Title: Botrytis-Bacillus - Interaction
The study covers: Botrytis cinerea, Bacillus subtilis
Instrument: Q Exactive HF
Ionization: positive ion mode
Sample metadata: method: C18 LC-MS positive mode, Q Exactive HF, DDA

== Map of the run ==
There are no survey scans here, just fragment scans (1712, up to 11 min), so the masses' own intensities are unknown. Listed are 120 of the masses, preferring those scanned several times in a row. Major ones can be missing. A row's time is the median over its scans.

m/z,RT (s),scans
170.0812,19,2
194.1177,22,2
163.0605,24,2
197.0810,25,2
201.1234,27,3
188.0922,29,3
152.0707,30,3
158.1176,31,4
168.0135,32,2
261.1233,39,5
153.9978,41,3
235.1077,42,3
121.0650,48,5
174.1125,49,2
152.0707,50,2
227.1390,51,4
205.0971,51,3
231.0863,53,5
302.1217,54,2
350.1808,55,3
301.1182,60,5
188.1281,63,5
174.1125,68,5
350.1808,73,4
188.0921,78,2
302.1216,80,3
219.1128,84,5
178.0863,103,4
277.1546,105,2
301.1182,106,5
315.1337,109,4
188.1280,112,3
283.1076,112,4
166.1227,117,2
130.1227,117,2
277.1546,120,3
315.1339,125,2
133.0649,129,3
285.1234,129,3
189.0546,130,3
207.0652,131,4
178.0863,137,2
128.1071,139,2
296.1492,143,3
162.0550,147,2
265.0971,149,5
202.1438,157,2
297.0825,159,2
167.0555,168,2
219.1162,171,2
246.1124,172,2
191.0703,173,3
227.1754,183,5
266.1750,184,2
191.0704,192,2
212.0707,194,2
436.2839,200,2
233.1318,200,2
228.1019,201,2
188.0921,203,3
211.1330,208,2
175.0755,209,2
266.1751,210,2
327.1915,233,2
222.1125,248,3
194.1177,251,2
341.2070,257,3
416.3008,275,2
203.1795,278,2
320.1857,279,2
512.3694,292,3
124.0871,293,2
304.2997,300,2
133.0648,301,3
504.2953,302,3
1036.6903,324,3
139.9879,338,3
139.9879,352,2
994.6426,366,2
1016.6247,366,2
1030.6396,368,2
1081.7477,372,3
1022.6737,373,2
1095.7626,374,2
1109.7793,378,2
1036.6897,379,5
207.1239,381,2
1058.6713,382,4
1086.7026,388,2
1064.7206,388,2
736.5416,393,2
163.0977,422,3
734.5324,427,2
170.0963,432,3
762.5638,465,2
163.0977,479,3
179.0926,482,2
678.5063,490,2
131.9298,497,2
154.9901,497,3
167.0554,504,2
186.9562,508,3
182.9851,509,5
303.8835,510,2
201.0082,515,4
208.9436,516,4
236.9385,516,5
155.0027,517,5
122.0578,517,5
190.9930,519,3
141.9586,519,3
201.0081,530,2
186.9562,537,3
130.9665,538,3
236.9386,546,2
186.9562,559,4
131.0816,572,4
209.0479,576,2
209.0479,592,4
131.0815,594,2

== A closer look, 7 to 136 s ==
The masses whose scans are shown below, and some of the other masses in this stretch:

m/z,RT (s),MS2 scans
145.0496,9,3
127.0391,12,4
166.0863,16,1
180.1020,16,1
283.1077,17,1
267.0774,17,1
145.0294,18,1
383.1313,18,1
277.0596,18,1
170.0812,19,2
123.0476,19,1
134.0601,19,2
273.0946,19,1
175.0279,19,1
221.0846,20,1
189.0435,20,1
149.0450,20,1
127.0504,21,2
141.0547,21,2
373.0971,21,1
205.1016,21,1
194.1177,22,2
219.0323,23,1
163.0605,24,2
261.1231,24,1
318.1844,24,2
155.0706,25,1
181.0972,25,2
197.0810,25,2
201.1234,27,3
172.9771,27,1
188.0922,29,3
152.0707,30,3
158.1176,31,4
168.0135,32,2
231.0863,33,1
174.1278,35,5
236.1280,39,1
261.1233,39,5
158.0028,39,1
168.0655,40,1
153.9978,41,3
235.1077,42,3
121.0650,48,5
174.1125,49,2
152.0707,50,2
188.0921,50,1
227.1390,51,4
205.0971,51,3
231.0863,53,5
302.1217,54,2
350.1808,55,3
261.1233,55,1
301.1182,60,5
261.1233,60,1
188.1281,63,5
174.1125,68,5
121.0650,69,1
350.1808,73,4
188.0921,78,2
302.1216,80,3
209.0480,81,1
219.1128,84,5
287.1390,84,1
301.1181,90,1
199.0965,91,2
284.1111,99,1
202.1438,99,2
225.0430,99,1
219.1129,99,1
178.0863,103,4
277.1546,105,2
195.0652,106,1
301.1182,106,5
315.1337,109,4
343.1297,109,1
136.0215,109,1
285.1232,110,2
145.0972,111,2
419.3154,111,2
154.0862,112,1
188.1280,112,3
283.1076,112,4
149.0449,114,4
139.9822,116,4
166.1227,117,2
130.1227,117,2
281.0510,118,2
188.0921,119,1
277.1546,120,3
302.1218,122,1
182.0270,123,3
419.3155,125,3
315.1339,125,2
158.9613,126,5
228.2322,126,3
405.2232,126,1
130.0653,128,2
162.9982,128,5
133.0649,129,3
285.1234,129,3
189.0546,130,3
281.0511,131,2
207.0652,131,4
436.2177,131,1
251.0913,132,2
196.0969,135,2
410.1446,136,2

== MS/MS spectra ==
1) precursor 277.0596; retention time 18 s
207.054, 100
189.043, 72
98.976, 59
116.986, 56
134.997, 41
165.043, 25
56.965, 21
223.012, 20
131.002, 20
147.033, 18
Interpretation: Likely calcium adduct ion: CaC9H17O7+. Estimated probability 0.93.

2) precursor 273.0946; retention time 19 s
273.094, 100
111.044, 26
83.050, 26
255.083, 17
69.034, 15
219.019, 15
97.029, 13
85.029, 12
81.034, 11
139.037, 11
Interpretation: Tentative composition C10H18NaO7+. Estimated probability 0.57.
Peak assignments: 273.094 C10H18NaO7+ precursor; 255.083 C10H16NaO6+ (loss of H2O); 139.037 C5H8NaO3+ (loss of C5H10O4); 111.044 C6H7O2+; 97.029 C5H5O2+; 85.029 C4H5O2+ (loss of C6H13NaO5); 83.050 C5H7O+ (loss of C5H11NaO6); 81.034 C5H5O+; 69.034 C4H5O+

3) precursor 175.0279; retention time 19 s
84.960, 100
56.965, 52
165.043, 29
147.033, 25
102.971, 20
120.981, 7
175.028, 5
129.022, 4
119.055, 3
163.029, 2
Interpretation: Likely calcium adduct ion: CaC5H11O4+. Estimated probability 0.69.

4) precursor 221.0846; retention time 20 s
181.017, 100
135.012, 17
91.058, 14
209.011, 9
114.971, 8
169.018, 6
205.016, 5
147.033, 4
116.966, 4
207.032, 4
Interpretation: Tentative composition C8H14NO6+. What was isolated is the M+1 isotope of that ion.

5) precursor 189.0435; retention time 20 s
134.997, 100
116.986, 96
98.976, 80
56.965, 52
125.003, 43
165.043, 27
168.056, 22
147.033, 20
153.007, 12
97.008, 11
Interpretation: Likely calcium adduct ion: CaC6H13O4+. Estimated probability 0.91.

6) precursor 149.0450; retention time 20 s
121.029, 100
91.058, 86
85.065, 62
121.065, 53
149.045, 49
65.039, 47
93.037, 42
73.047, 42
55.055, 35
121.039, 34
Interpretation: No confident formula. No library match.

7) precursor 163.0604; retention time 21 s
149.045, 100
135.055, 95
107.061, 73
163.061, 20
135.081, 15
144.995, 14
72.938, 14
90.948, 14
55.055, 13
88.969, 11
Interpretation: Reads as siloxane background ion. This scan alone may not settle the call. Estimated probability 0.93.

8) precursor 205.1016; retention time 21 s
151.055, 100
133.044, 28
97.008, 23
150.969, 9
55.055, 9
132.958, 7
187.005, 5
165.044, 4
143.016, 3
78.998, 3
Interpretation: Small ions: 55.055 C4H7+. Formula candidates: C16H13+, score 0.42. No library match.

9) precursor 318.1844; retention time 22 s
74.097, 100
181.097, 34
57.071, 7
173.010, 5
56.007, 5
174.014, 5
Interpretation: Formula candidates: C14H28N3O3S+, score 0.63. The first would be C14H27N3O3S as [M+H]+. If C14H28N3O3S+: peaks explained: 181.097 C9H13N2O2+, 74.097 C4H12N+, 57.071 C4H9+. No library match.

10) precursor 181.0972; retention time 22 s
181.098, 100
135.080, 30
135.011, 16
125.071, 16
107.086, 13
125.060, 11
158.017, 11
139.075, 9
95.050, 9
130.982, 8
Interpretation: The ion is C9H13N2O2+. Estimated probability 0.93.
Peak assignments: 181.098 C9H13N2O2+ precursor; 139.075 C8H11O2+ (loss of CH2N2); 125.071 C6H9N2O+ (loss of C3H4O); 125.060 C7H9O2+ (loss of C2H4N2); 107.086 C8H11+ (loss of CH2N2O2); 95.050 C6H7O+ (loss of C3H6N2O)

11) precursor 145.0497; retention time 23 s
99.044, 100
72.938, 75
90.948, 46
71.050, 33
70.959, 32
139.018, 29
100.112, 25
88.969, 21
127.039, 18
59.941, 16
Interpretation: The ion is C6H9O4+. Possibly formed in the source. Much of the strong signal is not assigned to this ion.

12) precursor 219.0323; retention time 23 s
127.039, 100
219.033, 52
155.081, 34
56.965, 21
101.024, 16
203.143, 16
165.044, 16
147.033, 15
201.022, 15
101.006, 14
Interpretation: Tentative composition C8H11O5S+. Estimated probability 0.82.
Peak assignments: 219.033 C8H11O5S+ precursor; 201.022 C8H9O4S+ (loss of H2O); 127.039 C6H7O3+ (loss of C2H4O2S); 101.024 C4H5O3+ (loss of C4H6O2S); 101.006 C4H5OS+ (loss of C4H6O4)

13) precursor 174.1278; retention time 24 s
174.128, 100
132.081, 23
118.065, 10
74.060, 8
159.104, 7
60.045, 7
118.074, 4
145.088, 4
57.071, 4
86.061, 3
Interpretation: Likely formula C12H15N ([M+H]+, ion C12H16N+). Estimated probability 0.88.
Possible structures for C12H15N [M+H]+ (probability): 2,2,4-Trimethyl-1,2-dihydroquinoline, CC1=CC(C)(C)Nc2ccccc21, p=33%; other, p=67%
Peak assignments: 174.128 C12H16N+ precursor; 159.104 C11H13N+•; 145.088 C10H11N+•; 132.081 C9H10N+ (loss of C3H6); 118.065 C8H8N+ (loss of C4H8); 57.071 C4H9+ (loss of C8H7N)

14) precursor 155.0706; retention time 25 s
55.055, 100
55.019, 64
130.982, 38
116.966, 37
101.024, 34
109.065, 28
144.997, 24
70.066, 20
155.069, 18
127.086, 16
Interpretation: Precursor loses CH2O2 to 109.065. Small ions: 109.065 C7H9O+, 101.024 C4H5O3+, 55.055 C4H7+, 55.019 C3H3O+. No confident formula. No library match.

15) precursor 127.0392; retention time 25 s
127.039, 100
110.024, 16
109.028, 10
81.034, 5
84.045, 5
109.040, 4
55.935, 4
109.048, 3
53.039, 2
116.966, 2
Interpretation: The ion is C6H7O3+.

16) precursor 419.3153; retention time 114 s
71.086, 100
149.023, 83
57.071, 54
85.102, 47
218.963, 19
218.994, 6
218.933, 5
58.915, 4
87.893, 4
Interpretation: Likely formula C26H42O4 ([M+H]+, ion C26H43O4+). Estimated probability 0.97. Likely class: Benzene and substituted derivatives.
Peak assignments: 149.023 C8H5O3+; 85.102 C6H13+; 71.086 C5H11+; 57.071 C4H9+

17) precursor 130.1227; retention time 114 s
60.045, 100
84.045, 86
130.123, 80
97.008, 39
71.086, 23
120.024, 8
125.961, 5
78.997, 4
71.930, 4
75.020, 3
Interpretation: Likely formula C7H15NO ([M+H]+, ion C7H16NO+).

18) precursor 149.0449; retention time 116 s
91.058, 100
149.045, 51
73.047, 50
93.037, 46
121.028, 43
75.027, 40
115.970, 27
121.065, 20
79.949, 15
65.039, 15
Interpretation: No confident formula. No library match.

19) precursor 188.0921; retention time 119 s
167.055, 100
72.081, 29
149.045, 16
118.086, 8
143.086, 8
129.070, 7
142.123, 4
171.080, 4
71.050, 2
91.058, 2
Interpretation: Reads as siloxane background ion. Estimated probability 0.95.

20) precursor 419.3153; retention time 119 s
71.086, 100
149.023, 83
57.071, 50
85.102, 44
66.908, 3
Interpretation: Likely formula C26H42O4 ([M+H]+, ion C26H43O4+). Estimated probability 0.98. Likely class: Benzene and substituted derivatives.
Peak assignments: 149.023 C8H5O3+; 85.102 C6H13+; 71.086 C5H11+; 57.071 C4H9+

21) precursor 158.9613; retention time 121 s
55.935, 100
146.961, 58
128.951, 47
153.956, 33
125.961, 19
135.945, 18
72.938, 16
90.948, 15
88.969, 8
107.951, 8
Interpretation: Reads as salt cluster ion. Estimated probability 0.80.

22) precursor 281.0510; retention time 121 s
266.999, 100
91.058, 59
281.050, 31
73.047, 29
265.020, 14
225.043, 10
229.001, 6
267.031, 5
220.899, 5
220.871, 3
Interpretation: Reads as siloxane background ion. Estimated probability 0.95.

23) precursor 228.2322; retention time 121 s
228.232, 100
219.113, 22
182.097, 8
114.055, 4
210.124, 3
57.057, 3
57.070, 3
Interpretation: Tentative composition C14H30NO+. This scan alone may not settle the call.

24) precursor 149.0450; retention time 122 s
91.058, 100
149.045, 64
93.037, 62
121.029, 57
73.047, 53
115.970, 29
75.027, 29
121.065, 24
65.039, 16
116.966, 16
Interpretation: No confident formula. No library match.

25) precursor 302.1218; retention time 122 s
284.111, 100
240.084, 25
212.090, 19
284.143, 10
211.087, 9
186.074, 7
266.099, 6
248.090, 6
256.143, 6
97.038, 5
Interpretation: Tentative composition C16H17N2O4+. What was isolated is the M+1 isotope of that ion.

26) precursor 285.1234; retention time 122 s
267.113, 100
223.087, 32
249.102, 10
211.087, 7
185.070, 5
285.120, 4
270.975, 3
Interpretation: Tentatively Fusarindole D, O=C(CCC(O)CO)c1nccc2c1[nH]c1ccccc12 or a related isomer (C16H16N2O3, [M+H]+). Estimated probability 0.51. Likely class: Harmala alkaloids.
Possible structures for C16H16N2O3 [M+H]+ (probability): Fusarindole D, O=C(CCC(O)CO)c1nccc2c1[nH]c1ccccc12, p=31%; Fusarindole E, O=C(c1nccc2c1[nH]c1ccccc12)C(O)CCCO, p=8%; CC(O)C(O)CC(=O)c1nccc2c1[nH]c1ccccc12 (in silico), p=3%; other, p=58%
Peak assignments: 267.113 C16H15N2O2+ (loss of H2O); 249.102 C16H13N2O+ (loss of 2 H2O); 223.087 C14H11N2O+ (loss of C2H6O2); 211.087 C13H11N2O+ (loss of C3H6O2); 185.070 C11H9N2O+ (loss of C5H8O2)

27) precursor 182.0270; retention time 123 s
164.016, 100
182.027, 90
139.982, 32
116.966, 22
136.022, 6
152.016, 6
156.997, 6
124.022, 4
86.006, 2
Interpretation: Likely formula C8H7NO2S ([M+H]+, ion C8H8NO2S+). Estimated probability 0.89.
Possible structures for C8H7NO2S [M+H]+ (probability): OCc1ccc(-c2nccs2)o1 (in silico), p=21%; other, p=79%
Peak assignments: 182.027 C8H8NO2S+ precursor; 164.016 C8H6NOS+ (loss of H2O); 152.016 C7H6NOS+ (loss of CH2O); 136.022 C7H6NS+ (loss of CH2O2)

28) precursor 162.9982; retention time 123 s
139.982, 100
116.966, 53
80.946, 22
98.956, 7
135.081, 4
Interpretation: Reads as inorganic or metal-containing ion. Estimated probability 0.80.

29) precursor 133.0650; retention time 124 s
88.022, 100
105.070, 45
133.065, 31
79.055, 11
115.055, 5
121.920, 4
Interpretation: The ion is C9H9O+. Much of the strong signal is not assigned to this ion.

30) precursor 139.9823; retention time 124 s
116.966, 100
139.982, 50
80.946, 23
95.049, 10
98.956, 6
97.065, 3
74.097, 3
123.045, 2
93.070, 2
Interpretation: Reads as inorganic or metal-containing ion. Estimated probability 0.80.

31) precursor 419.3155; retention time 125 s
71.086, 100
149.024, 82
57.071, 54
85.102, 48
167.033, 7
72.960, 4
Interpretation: Likely formula C26H42O4 ([M+H]+, ion C26H43O4+). Estimated probability 0.98. Likely class: Benzene and substituted derivatives.
Peak assignments: 167.033 C8H7O4+; 149.024 C8H5O3+; 85.102 C6H13+; 71.086 C5H11+; 57.071 C4H9+

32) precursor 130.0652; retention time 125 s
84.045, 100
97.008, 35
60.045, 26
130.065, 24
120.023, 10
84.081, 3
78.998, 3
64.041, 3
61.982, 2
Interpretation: Tentative composition C9H8N+. This scan alone may not settle the call. Much of the strong signal is not assigned to this ion.

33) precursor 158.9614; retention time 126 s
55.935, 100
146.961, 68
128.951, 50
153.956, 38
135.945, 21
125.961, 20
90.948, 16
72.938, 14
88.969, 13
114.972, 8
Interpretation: Reads as salt cluster ion. Estimated probability 0.80.

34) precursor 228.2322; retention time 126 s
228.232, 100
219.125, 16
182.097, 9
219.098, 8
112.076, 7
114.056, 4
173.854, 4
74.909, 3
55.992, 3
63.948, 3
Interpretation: Tentative composition C14H30NO+. This scan alone may not settle the call.

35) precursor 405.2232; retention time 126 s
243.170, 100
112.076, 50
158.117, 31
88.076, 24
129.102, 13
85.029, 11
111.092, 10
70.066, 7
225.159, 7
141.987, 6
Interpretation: Precursor loses C6H10O5 to 243.170. Formula candidates: C18H33N2O8+, score 0.61. If C18H33N2O8+: fragments: 243.170 C12H23N2O3+, 158.117 C8H16NO2+, 129.102 C6H13N2O+, 112.076 C6H10NO+, 111.092 C6H11N2+, 88.076 C4H10NO+, 85.029 C4H5O2+, 70.066 C4H8N+. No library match.

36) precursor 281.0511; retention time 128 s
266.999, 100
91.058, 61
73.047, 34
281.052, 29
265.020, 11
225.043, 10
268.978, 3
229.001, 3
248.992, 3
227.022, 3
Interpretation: Reads as siloxane background ion. Estimated probability 0.95.

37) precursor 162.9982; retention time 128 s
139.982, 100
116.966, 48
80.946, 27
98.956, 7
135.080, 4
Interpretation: Reads as inorganic or metal-containing ion. Estimated probability 0.80.

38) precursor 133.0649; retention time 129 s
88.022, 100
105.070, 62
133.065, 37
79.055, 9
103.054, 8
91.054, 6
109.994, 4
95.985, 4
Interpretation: The ion is C9H9O+. Much of the strong signal is not assigned to this ion.

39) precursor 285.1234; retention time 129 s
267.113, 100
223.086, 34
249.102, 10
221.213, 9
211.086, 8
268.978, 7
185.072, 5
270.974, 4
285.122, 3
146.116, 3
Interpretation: Tentatively Fusarindole D, O=C(CCC(O)CO)c1nccc2c1[nH]c1ccccc12 or a related isomer (C16H16N2O3, [M+H]+). Estimated probability 0.51. Likely class: Harmala alkaloids.
Possible structures for C16H16N2O3 [M+H]+ (probability): Fusarindole D, O=C(CCC(O)CO)c1nccc2c1[nH]c1ccccc12, p=31%; Fusarindole E, O=C(c1nccc2c1[nH]c1ccccc12)C(O)CCCO, p=8%; CC(O)C(O)CC(=O)c1nccc2c1[nH]c1ccccc12 (in silico), p=3%; other, p=58%
Peak assignments: 285.122 C16H17N2O3+ precursor; 267.113 C16H15N2O2+ (loss of H2O); 249.102 C16H13N2O+ (loss of 2 H2O); 223.086 C14H11N2O+ (loss of C2H6O2); 211.086 C13H11N2O+ (loss of C3H6O2); 185.072 C11H9N2O+ (loss of C5H8O2)

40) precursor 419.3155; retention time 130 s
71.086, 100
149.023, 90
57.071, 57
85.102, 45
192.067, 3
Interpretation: Likely formula C26H42O4 ([M+H]+, ion C26H43O4+). Estimated probability 0.98. Likely class: Benzene and substituted derivatives.
Peak assignments: 149.023 C8H5O3+; 85.102 C6H13+; 71.086 C5H11+; 57.071 C4H9+

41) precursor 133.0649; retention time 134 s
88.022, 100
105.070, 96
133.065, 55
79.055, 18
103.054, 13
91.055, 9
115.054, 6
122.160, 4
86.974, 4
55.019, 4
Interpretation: The ion is C9H9O+. Estimated probability 1.00.
Peak assignments: 133.065 C9H9O+ precursor; 115.054 C9H7+ (loss of H2O); 105.070 C8H9+ (loss of CO); 103.054 C8H7+ (loss of CH2O); 91.055 C7H7+ (loss of C2H2O); 79.055 C6H7+ (loss of C3H2O); 55.019 C3H3O+ (loss of C6H6)

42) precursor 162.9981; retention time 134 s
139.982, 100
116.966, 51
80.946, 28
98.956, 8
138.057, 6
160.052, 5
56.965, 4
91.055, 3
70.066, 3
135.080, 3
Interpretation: Reads as inorganic or metal-containing ion. Estimated probability 0.80.

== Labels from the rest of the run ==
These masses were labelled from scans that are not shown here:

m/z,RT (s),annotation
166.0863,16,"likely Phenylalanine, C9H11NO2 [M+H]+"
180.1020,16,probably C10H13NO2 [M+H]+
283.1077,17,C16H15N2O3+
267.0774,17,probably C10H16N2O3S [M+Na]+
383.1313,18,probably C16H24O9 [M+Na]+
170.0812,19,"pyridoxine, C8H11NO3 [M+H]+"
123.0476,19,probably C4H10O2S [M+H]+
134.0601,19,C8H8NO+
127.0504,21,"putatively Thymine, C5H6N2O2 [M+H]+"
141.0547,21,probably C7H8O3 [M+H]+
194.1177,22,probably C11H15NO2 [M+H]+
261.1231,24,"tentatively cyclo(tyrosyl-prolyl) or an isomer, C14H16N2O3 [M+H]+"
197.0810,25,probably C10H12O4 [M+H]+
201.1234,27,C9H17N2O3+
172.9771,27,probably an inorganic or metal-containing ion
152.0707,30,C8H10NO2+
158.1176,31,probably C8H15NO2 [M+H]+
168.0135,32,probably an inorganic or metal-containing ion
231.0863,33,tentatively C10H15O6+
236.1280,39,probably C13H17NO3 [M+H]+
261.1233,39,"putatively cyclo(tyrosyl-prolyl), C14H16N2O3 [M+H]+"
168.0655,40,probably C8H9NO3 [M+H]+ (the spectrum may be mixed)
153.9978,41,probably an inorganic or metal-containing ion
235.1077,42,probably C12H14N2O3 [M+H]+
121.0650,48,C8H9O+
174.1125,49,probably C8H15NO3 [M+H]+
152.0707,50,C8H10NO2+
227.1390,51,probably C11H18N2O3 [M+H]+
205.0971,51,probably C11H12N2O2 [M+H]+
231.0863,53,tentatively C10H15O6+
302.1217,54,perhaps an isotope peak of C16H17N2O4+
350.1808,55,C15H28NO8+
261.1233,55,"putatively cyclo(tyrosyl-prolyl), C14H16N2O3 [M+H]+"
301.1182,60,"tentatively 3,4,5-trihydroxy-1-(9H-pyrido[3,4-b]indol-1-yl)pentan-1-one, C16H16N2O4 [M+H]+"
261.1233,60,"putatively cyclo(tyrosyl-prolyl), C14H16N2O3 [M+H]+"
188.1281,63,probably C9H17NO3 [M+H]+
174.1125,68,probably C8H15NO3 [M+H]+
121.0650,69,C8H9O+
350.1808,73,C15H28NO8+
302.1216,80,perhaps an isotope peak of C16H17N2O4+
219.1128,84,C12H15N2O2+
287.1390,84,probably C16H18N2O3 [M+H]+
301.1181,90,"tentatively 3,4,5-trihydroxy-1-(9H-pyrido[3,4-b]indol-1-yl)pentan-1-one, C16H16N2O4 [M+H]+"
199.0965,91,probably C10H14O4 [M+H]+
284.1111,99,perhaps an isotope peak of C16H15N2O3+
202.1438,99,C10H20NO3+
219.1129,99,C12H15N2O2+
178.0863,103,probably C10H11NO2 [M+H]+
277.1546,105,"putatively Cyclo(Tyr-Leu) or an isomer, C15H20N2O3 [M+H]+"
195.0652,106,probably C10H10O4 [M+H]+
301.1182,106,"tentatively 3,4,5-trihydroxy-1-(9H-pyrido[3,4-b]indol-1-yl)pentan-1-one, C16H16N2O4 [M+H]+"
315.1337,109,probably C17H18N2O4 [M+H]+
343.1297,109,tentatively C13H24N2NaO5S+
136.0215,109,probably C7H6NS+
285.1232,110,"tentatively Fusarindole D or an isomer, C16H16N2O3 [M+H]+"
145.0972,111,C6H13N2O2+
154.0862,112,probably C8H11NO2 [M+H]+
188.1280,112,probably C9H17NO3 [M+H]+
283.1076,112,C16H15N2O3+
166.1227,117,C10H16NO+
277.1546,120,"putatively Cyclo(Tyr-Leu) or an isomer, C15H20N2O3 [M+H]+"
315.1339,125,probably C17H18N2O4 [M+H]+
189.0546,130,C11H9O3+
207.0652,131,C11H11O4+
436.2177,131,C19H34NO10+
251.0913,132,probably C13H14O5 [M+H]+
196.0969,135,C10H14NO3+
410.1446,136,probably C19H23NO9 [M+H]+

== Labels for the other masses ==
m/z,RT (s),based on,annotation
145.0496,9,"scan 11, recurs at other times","probably C6H9O4+ (the spectrum may be mixed) (perhaps background, or a peak's tail)"
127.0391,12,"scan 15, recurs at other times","probably C6H7O3+ (perhaps background, or a peak's tail)"
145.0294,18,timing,probably [M+Na]+ of the molecule that gives 123.0476 (C4H10O2S)
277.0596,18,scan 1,probably a calcium adduct ion
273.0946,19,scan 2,tentatively C10H18NaO7+
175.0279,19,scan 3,probably a calcium adduct ion
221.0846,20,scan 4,perhaps an isotope peak of C8H14NO6+
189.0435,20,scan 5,probably a calcium adduct ion
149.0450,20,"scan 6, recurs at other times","unknown (perhaps background, or a peak's tail)"
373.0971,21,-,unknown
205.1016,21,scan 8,unknown
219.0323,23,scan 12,tentatively C8H11O5S+
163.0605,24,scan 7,probably a siloxane background ion
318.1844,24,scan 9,unknown
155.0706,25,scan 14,unknown
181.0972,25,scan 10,C9H13N2O2+
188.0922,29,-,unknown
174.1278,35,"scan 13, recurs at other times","probably C12H15N [M+H]+ (perhaps background, or a peak's tail)"
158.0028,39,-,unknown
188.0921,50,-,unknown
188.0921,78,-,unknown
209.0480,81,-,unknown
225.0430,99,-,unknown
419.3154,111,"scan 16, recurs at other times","probably C26H42O4 [M+H]+ (perhaps background, or a peak's tail)"
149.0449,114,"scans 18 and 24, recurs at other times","unknown (perhaps background, or a peak's tail)"
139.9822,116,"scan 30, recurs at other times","probably an inorganic or metal-containing ion (perhaps background, or a peak's tail)"
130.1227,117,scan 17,probably C7H15NO [M+H]+
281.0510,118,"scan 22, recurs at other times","probably a siloxane background ion (perhaps background, or a peak's tail)"
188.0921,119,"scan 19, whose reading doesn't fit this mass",unknown
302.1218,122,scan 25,perhaps an isotope peak of C16H17N2O4+
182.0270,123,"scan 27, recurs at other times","probably C8H7NO2S [M+H]+ (perhaps background, or a peak's tail)"
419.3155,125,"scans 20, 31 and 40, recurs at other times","probably C26H42O4 [M+H]+ (perhaps background, or a peak's tail)"
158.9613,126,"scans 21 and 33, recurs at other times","probably a salt cluster ion (perhaps background, or a peak's tail)"
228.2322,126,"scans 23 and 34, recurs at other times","tentatively C14H30NO+ (perhaps background, or a peak's tail)"
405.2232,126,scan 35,unknown
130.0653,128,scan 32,tentatively C9H8N+ (the spectrum may be mixed)
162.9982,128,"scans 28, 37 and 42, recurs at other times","probably an inorganic or metal-containing ion (perhaps background, or a peak's tail)"
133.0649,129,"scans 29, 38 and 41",probably C9H9O+ (the spectrum may be mixed)
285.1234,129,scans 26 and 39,"tentatively Fusarindole D or an isomer, C16H16N2O3 [M+H]+"
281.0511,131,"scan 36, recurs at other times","probably a siloxane background ion (perhaps background, or a peak's tail)"

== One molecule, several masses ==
- At 19 s, 2 masses probably come from one molecule, C4H10O2S: 123.0476 [M+H]+ and 145.0294 [M+Na]+.